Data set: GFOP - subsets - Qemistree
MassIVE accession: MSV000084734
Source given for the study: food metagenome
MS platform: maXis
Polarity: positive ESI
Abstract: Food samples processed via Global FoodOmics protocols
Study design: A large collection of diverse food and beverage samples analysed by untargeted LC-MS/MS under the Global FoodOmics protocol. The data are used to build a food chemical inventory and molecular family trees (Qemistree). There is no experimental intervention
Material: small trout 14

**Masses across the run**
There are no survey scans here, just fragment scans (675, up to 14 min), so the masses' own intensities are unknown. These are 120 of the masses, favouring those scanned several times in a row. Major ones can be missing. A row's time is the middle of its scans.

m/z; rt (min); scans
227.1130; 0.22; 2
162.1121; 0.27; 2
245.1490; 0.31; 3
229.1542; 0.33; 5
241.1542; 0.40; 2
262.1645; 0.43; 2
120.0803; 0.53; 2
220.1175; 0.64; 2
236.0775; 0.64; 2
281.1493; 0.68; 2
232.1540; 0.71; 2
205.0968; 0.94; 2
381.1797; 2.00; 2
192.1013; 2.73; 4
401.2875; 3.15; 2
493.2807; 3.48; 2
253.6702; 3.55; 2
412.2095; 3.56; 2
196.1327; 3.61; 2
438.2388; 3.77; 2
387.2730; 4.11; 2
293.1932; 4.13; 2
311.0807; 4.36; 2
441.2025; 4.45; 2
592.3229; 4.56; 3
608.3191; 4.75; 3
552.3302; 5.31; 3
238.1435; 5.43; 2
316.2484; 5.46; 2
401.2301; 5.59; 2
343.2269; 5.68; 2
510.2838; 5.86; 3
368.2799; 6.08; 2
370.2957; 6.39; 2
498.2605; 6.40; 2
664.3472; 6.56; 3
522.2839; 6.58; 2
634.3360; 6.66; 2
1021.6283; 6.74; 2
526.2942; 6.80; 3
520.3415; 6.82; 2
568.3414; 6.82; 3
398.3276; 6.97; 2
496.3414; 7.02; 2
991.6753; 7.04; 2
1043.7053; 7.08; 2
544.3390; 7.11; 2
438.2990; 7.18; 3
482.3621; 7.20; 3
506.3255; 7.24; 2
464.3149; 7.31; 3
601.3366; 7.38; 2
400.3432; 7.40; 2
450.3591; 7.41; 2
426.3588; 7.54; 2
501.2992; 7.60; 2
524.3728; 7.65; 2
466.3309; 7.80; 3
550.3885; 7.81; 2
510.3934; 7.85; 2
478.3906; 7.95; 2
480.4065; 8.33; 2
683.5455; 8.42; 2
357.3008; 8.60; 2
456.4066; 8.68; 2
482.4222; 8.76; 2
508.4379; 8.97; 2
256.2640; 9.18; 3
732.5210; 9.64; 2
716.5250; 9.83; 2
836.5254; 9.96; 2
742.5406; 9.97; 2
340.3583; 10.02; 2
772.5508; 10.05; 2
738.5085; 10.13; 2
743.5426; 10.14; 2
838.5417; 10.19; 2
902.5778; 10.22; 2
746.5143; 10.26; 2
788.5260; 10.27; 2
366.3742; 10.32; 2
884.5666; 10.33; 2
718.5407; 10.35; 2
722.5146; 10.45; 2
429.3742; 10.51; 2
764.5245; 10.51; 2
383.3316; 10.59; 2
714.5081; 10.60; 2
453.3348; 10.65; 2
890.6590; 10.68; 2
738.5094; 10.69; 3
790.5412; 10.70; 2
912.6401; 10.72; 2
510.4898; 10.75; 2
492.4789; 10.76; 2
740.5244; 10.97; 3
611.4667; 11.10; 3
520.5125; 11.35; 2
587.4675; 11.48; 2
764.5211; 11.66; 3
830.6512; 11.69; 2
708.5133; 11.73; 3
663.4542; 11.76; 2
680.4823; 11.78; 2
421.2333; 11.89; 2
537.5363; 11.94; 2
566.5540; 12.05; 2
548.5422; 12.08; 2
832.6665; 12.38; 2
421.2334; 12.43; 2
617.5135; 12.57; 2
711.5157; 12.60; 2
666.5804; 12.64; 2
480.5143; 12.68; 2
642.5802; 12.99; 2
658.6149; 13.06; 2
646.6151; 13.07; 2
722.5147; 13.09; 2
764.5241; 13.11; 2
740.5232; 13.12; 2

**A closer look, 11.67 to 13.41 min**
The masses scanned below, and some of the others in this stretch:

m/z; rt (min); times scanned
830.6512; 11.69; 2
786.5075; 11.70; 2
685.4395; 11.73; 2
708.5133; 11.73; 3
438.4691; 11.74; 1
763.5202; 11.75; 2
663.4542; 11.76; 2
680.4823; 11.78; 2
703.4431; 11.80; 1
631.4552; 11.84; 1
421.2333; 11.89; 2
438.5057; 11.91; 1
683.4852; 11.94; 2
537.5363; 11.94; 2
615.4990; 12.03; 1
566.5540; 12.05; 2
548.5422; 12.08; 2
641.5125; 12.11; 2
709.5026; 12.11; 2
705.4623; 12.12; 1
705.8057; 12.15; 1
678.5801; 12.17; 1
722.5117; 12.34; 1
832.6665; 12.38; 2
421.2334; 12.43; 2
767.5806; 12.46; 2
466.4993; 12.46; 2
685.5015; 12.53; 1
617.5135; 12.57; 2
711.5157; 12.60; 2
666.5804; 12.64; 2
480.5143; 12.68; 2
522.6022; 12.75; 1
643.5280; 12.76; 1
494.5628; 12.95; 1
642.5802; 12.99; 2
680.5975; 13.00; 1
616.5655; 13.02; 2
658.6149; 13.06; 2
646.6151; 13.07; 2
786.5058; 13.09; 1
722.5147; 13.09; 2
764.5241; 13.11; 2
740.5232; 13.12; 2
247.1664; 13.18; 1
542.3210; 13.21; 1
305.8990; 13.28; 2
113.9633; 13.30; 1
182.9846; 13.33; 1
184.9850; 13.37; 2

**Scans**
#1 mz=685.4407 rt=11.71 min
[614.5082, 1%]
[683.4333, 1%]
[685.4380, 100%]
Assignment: The ion is C42H63NaO4P+. Another ion of the same compound would help confirm this.

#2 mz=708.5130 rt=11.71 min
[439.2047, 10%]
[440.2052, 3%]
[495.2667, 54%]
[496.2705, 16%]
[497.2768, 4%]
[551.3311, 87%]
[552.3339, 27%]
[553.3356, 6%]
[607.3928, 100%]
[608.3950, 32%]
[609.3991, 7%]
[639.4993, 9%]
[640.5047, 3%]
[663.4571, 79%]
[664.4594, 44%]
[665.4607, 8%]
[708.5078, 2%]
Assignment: Neutral losses: C2H7N to 663.4571. Formula candidates: C37H75NO9P+, score 0.11. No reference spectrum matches.

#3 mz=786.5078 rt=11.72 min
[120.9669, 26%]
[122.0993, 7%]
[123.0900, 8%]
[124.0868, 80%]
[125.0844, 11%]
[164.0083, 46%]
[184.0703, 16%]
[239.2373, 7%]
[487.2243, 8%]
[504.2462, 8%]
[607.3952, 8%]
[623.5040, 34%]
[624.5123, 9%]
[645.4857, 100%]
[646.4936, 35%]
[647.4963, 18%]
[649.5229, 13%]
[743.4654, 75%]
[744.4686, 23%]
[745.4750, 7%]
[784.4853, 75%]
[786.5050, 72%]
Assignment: The ion is C43H74NNaO8P+. Confidence 0.96. Class: Glycerophospholipids. This scan alone may not settle the call.
Peak formulas, by exact mass:
  120.9669: C2H2O4P+
  164.0083: C2H8NNaO4P+
  239.2373: C16H31O+
  487.2243: C25H37NaO6P+
  743.4654: C41H69NaO8P+ (loss of C2H5N)
  786.5050: C43H74NNaO8P+ precursor

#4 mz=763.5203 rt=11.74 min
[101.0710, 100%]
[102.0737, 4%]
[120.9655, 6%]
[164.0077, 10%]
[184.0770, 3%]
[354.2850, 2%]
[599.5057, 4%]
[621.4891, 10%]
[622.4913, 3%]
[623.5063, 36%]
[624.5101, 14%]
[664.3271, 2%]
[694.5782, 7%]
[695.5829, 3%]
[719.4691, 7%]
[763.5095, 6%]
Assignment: Ion formula probably C42H77NaO8P+. Another ion of the same compound would help confirm this. Some main peaks are unassigned, so the spectrum may be mixed.

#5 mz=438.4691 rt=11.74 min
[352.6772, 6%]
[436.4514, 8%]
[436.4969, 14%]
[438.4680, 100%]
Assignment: Ion formula probably C29H60NO+. This scan alone may not settle the call.

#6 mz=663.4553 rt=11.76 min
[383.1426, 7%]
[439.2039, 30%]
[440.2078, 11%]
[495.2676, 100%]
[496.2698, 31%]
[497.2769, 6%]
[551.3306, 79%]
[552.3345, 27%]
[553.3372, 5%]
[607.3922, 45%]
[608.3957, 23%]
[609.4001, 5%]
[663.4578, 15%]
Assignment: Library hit: Tris(2,4-di-tert-butylphenyl)phosphate; C42H63O4P; [M+H]+; CC(C)(C)c1ccc(OP(=O)(Oc2ccc(C(C)(C)C)cc2C(C)(C)C)Oc2ccc(C(C)(C)C)cc2C(C)(C)C)c(C(C)(C)C)c1. Regioisomers cannot be ruled out by MS2. Compound class: Organic phosphoric acids and derivatives.
Peak formulas, by exact mass:
  383.1426: C22H24O4P+
  439.2039: C26H32O4P+
  495.2676: C30H40O4P+
  497.2769: C30H42O4P+
  551.3306: C34H48O4P+
  607.3922: C38H56O4P+ (loss of C4H8)
  663.4578: C42H64O4P+ precursor

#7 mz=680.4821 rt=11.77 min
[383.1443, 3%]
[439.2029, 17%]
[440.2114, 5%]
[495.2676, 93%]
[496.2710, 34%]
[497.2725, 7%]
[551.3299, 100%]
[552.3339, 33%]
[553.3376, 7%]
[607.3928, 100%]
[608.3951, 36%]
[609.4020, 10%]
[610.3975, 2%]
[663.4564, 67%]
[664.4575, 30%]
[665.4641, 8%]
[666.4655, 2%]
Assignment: Comes out with scan 6, and together they fit one molecule, C42H63O4P, as [M+H]+ there and [M+NH4]+ here. [M+NH4]+ of C42H63O4P, probably Tris(2,4-di-tert-butylphenyl)phosphate, CC(C)(C)c1ccc(OP(=O)(Oc2ccc(C(C)(C)C)cc2C(C)(C)C)Oc2ccc(C(C)(C)C)cc2C(C)(C)C)c(C(C)(C)C)c1. Confidence 0.80. Class: Organic phosphoric acids and derivatives.
Peak formulas, by exact mass:
  439.2029: C26H32O4P+
  495.2676: C30H40O4P+
  551.3299: C34H48O4P+
  607.3928: C38H56O4P+ (loss of C4H11N)
  609.4020: C38H58O4P+ (loss of C4H9N)
  663.4564: C42H64O4P+ (loss of NH3)
Candidates for C42H63O4P [M+NH4]+, with the chance of each:
  Tris(2,4-di-tert-butylphenyl)phosphate, CC(C)(C)c1ccc(OP(=O)(Oc2ccc(C(C)(C)C)cc2C(C)(C)C)Oc2ccc(C(C)(C)C)cc2C(C)(C)C)c(C(C)(C)C)c1: 80%
  not listed: 20%

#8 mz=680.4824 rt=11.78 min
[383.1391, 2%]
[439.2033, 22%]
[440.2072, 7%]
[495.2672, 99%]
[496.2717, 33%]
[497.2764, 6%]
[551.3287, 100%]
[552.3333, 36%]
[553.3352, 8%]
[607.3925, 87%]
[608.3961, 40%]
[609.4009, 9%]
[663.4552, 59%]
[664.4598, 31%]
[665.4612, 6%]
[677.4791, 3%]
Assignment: Elutes with scan 6, and the two masses fit one molecule, C42H63O4P, as [M+H]+ there and [M+NH4]+ here. [M+NH4]+ of C42H63O4P, probably Tris(2,4-di-tert-butylphenyl)phosphate, CC(C)(C)c1ccc(OP(=O)(Oc2ccc(C(C)(C)C)cc2C(C)(C)C)Oc2ccc(C(C)(C)C)cc2C(C)(C)C)c(C(C)(C)C)c1. Confidence 0.80. Class: Organic phosphoric acids and derivatives.
Peak formulas, by exact mass:
  439.2033: C26H32O4P+
  495.2672: C30H40O4P+
  551.3287: C34H48O4P+
  607.3925: C38H56O4P+ (loss of C4H11N)
  663.4552: C42H64O4P+ (loss of NH3)
Candidates for C42H63O4P [M+NH4]+, with the chance of each:
  Tris(2,4-di-tert-butylphenyl)phosphate, CC(C)(C)c1ccc(OP(=O)(Oc2ccc(C(C)(C)C)cc2C(C)(C)C)Oc2ccc(C(C)(C)C)cc2C(C)(C)C)c(C(C)(C)C)c1: 80%
  not listed: 20%

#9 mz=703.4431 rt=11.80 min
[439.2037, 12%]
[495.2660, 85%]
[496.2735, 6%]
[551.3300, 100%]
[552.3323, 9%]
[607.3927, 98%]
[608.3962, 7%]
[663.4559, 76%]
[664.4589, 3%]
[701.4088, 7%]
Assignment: Ion formula probably C42H65NaO5P+. Confidence 0.87.

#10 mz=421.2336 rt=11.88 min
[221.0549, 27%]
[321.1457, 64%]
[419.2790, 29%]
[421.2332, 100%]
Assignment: [M+Na]+ of C18H39O7P; probably Tri(butoxyethyl)phosphate, CCCCOCCOP(=O)(OCCOCCCC)OCCOCCCC or a near isomer. Confidence 0.79. Class: Organic phosphoric acids and derivatives.
Peak formulas, by exact mass:
  221.0549: C6H15NaO5P+
  321.1457: C12H27NaO6P+
  421.2332: C18H39NaO7P+ precursor
Candidates for C18H39O7P [M+Na]+, with the chance of each:
  Tri(butoxyethyl)phosphate, CCCCOCCOP(=O)(OCCOCCCC)OCCOCCCC: 52%
  tris(5-methoxypentyl) phosphate, COCCCCCOP(=O)(OCCCCCOC)OCCCCCOC: 7%
  not listed: 41%

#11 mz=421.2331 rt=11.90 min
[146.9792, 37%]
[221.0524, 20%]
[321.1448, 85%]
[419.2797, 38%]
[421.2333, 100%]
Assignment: Tentatively Tri(butoxyethyl)phosphate, CCCCOCCOP(=O)(OCCOCCCC)OCCOCCCC (C18H39O7P, [M+Na]+).

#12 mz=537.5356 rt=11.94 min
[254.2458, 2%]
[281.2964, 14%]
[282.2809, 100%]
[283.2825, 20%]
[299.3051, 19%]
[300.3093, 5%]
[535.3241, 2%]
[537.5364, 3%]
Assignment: [M+H]+ of C34H68N2O2; a weak lead is N-[2-(hexadecanoylamino)ethyl]hexadecanamide, CCCCCCCCCCCCCCCC(=O)NCCNC(=O)CCCCCCCCCCCCCCC or something close to it. Confidence 0.68. Class: Fatty Acyls.
Peak formulas, by exact mass:
  281.2964: C18H37N2+
  282.2809: C18H36NO+
  299.3051: C18H39N2O+
  537.5364: C34H69N2O2+ precursor

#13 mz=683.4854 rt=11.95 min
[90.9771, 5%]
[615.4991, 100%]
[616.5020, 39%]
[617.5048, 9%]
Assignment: Formula candidates: C39H72O5PS+, score 0.16. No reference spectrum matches.

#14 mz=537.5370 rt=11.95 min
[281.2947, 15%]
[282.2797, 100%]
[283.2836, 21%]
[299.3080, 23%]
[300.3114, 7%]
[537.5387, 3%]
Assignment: [M+H]+ of C34H68N2O2; a weak lead is N-[2-(hexadecanoylamino)ethyl]hexadecanamide, CCCCCCCCCCCCCCCC(=O)NCCNC(=O)CCCCCCCCCCCCCCC or something close to it. Confidence 0.68. Class: Fatty Acyls.
Peak formulas, by exact mass:
  281.2947: C18H37N2+
  282.2797: C18H36NO+
  537.5387: C34H69N2O2+ precursor

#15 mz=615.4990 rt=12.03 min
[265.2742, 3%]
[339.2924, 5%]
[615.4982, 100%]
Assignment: Ion formula probably C39H67O5+. Another ion of the same compound would help confirm this.

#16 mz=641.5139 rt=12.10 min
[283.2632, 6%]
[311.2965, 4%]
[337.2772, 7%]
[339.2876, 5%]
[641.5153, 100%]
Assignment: Ion formula probably C41H69O5+. Confidence 0.78.
Peak formulas, by exact mass:
  283.2632: C18H35O2+
  311.2965: C20H39O2+
  339.2876: C21H39O3+
  641.5153: C41H69O5+ precursor

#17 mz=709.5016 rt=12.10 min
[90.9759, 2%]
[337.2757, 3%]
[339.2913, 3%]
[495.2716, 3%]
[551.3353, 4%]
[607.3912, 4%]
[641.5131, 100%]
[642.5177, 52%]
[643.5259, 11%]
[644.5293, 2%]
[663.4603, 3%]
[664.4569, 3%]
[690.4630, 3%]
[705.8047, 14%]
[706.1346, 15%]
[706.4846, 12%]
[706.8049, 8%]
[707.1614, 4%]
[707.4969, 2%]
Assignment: Ion formula probably C42H70NaO7+. Another ion of the same compound would help confirm this. Confidence 0.72.
Peak formulas, by exact mass:
  551.3353: C32H48NaO6+
  607.3912: C36H56NaO6+

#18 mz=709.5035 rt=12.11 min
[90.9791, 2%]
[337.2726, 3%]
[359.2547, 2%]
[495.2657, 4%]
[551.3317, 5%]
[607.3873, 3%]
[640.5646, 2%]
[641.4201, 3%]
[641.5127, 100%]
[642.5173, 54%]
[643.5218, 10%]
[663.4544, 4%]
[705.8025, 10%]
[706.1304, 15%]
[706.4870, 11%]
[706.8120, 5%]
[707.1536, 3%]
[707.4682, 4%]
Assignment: Ion formula probably C42H70NaO7+. Another ion of the same compound would help confirm this. Confidence 0.73.
Peak formulas, by exact mass:
  551.3317: C32H48NaO6+
  663.4544: C40H64NaO6+ (loss of C2H6O)

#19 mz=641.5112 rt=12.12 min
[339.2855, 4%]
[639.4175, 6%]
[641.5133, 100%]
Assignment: Ion formula probably C41H69O5+. This scan alone may not settle the call.

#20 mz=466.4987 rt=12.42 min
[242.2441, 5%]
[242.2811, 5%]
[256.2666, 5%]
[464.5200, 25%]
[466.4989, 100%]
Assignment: Ion formula probably C31H64NO+.

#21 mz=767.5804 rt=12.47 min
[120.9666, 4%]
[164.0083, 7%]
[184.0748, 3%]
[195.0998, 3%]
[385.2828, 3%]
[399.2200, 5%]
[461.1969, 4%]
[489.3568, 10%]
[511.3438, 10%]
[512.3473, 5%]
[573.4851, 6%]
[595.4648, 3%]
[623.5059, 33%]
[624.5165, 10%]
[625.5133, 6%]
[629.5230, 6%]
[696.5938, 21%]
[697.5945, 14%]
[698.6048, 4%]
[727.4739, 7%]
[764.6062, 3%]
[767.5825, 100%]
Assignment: Formula: undetermined. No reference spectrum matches.

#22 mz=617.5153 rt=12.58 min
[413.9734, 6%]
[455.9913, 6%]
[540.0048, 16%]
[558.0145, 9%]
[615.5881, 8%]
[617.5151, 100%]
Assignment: Ion formula probably C39H69O5+.

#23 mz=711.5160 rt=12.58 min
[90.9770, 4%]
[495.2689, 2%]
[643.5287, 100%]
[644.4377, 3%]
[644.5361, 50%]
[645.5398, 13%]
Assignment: Formula candidates: C41H76O5PS+, score 0.12. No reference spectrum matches.

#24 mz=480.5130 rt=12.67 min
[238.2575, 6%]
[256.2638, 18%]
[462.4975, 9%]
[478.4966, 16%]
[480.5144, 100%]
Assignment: Ion formula probably C32H66NO+.

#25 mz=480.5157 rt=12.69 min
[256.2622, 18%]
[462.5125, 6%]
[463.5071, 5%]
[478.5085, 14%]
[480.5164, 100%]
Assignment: The ion is C32H66NO+. Confidence 0.92.
Peak formulas, by exact mass:
  256.2622: C16H34NO+
  480.5164: C32H66NO+ precursor
Candidates for C32H65NO [M+H]+, with the chance of each:
  N-hexadecylhexadecanamide, CCCCCCCCCCCCCCCCNC(=O)CCCCCCCCCCCCCCC: 33%
  2-ethyl-N-hexadecyltetradecanamide, CCCCCCCCCCCCCCCCNC(=O)C(CC)CCCCCCCCCCCC: 5%
  not listed: 62%

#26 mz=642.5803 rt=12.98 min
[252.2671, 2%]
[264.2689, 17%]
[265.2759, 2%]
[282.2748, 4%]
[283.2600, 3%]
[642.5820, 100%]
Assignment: Ion C42H76NO3+, likely [M+H]+ of C42H75NO3; structure open. Confidence 0.99. Class: Sphingolipids.
Peak formulas, by exact mass:
  252.2671: C17H34N+
  264.2689: C18H34N+
  642.5820: C42H76NO3+ precursor

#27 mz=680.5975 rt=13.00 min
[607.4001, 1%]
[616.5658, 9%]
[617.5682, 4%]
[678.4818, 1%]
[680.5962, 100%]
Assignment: Likely the lipid Cer 43:4;O2 (C43H79NO3, [M+Na]+). Another ion of the same compound would help confirm this. Confidence 0.89.

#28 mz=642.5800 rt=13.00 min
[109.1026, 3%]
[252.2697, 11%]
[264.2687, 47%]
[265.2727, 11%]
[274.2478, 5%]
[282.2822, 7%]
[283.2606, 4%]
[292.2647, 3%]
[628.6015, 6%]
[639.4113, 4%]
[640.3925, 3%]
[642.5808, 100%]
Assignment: Ion C42H76NO3+, likely [M+H]+ of C42H75NO3; structure open. Confidence 0.96. Class: Sphingolipids.
Peak formulas, by exact mass:
  252.2697: C17H34N+
  264.2687: C18H34N+
  283.2606: C18H35O2+
  292.2647: C19H34NO+
  642.5808: C42H76NO3+ precursor

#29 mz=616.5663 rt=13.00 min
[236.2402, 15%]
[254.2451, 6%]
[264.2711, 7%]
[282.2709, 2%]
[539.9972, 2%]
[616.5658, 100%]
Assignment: Ion formula probably C40H74NO3+.

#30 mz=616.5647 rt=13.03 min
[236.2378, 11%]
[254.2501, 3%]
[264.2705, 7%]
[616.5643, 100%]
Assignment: Tentatively the lipid Cer 40:4;O2 (C40H73NO3, [M+H]+). This scan alone may not settle the call. Confidence 0.60.
Peak formulas, by exact mass:
  236.2378: C16H30N+
  616.5643: C40H74NO3+ precursor

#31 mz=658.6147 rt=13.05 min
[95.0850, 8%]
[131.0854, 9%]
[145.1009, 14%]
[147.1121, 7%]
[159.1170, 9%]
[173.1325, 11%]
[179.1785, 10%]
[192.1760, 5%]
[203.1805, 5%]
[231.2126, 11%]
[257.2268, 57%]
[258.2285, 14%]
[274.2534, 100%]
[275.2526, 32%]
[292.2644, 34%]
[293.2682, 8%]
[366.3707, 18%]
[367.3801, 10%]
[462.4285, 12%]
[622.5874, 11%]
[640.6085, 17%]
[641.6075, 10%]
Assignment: Elutes with scan 27, and the two masses fit one molecule, C43H79NO3, as [M+Na]+ there and [M+H]+ here. The ion is then C43H80NO3+.
Peak formulas, by exact mass:
  95.0850: C7H11+
  131.0854: C10H11+
  145.1009: C11H13+
  159.1170: C12H15+
  173.1325: C13H17+
  179.1785: C13H23+
  192.1760: C13H22N+
  203.1805: C15H23+
  257.2268: C19H29+
  274.2534: C19H32N+
  292.2644: C19H34NO+
  366.3707: C24H48NO+
  462.4285: C30H56NO2+
  622.5874: C43H76NO+ (loss of 2 H2O)

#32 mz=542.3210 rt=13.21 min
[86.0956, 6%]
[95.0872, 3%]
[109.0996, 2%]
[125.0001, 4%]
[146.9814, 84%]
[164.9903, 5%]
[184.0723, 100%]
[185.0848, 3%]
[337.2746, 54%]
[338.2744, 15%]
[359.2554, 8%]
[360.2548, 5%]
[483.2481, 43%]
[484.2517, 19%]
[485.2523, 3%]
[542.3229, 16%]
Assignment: Ion formula probably C26H50NNaO7P+. Confidence 0.87. Class: Glycerophospholipids.
Peak formulas, by exact mass:
  86.0956: C5H12N+
  146.9814: C2H5NaO4P+
  337.2746: C21H37O3+
  483.2481: C23H41NaO7P+ (loss of C3H9N)
  542.3229: C26H50NNaO7P+ precursor

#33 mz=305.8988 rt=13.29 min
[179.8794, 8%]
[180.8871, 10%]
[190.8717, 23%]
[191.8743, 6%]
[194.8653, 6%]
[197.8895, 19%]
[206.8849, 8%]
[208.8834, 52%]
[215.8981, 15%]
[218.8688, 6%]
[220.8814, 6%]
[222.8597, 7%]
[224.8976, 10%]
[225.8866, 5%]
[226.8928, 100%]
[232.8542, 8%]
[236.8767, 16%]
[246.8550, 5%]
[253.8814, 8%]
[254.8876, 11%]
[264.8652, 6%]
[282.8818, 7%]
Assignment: Reads as inorganic or metal-containing ion. Confidence 0.80.

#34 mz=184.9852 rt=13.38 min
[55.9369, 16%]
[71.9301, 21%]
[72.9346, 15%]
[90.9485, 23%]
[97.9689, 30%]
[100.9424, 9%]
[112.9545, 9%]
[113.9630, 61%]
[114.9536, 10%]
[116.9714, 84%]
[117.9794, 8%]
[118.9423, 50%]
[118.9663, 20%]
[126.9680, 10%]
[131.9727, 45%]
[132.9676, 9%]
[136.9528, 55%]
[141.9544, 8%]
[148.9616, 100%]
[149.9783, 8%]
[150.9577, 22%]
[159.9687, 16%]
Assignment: Reads as inorganic or metal-containing ion. This scan alone may not settle the call. Confidence 0.73.

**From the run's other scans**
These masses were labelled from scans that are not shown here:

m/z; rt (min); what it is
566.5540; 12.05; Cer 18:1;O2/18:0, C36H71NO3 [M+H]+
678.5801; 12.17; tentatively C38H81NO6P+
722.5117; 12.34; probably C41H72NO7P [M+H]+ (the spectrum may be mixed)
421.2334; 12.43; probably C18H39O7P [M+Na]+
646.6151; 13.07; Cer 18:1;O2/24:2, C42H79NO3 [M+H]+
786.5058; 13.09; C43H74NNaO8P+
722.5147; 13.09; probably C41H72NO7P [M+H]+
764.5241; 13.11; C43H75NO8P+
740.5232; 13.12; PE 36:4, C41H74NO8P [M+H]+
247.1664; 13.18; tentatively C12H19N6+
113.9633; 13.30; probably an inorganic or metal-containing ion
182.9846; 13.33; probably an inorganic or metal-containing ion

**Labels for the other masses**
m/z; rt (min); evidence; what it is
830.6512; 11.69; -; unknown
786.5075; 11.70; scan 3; probably C43H74NNaO8P+
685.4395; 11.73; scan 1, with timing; probably [M+Na]+ of the molecule that gives 663.4542 (putatively Tris(2,4-di-tert-butylphenyl)phosphate), usually a lab contaminant
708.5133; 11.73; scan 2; unknown
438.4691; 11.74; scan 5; tentatively C29H60NO+
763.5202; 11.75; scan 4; tentatively C42H77NaO8P+ (the spectrum may be mixed)
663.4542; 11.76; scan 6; putatively Tris(2,4-di-tert-butylphenyl)phosphate, C42H63O4P [M+H]+, usually a lab contaminant
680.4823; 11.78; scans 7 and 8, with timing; probably [M+NH4]+ of the molecule that gives 663.4542 (putatively Tris(2,4-di-tert-butylphenyl)phosphate), usually a lab contaminant
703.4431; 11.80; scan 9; tentatively C42H65NaO5P+
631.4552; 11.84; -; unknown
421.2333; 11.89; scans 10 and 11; likely Tri(butoxyethyl)phosphate or an isomer, C18H39O7P [M+Na]+, usually a lab contaminant
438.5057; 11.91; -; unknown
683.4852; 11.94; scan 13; unknown
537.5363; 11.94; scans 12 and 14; tentatively N-[2-(hexadecanoylamino)ethyl]hexadecanamide or an isomer, C34H68N2O2 [M+H]+, usually a lab contaminant
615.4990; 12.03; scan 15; tentatively C39H67O5+
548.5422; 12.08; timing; probably [M+H-H2O]+ of the molecule that gives 566.5540 (Cer 18:1;O2/18:0)
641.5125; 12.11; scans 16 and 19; tentatively C41H69O5+
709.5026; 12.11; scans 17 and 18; tentatively C42H70NaO7+
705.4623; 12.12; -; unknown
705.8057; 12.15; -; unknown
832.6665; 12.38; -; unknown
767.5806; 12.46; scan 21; unknown
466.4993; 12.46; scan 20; tentatively C31H64NO+
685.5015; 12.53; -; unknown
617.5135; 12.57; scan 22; tentatively C39H69O5+
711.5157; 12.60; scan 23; unknown
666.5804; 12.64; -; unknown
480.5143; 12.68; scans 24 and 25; tentatively C32H66NO+
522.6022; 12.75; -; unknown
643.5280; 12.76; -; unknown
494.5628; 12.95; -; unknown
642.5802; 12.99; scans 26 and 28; probably C42H75NO3 [M+H]+
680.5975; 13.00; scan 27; likely Cer 43:4;O2, C43H79NO3 [M+Na]+
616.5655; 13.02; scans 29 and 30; tentatively Cer 40:4;O2, C40H73NO3 [M+H]+
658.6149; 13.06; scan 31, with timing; probably [M+H]+ of the molecule that gives 680.5975 (likely Cer 43:4;O2)
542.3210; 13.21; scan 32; tentatively C26H50NNaO7P+
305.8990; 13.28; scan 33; probably an inorganic or metal-containing ion
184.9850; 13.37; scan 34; probably an inorganic or metal-containing ion

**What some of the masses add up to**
- At 11.76 min, 3 masses probably come from one molecule, putatively Tris(2,4-di-tert-butylphenyl)phosphate (C42H63O4P), usually a lab contaminant: 663.4542 [M+H]+, 685.4395 [M+Na]+ and 680.4823 [M+NH4]+.
- At 12.05 min, 2 masses probably come from one molecule, Cer 18:1;O2/18:0 (C36H71NO3): 566.5540 [M+H]+ and 548.5422 [M+H-H2O]+.
- At 13.00 min, 2 masses probably come from one molecule, likely Cer 43:4;O2 (C43H79NO3): 680.5975 [M+Na]+ and 658.6149 [M+H]+.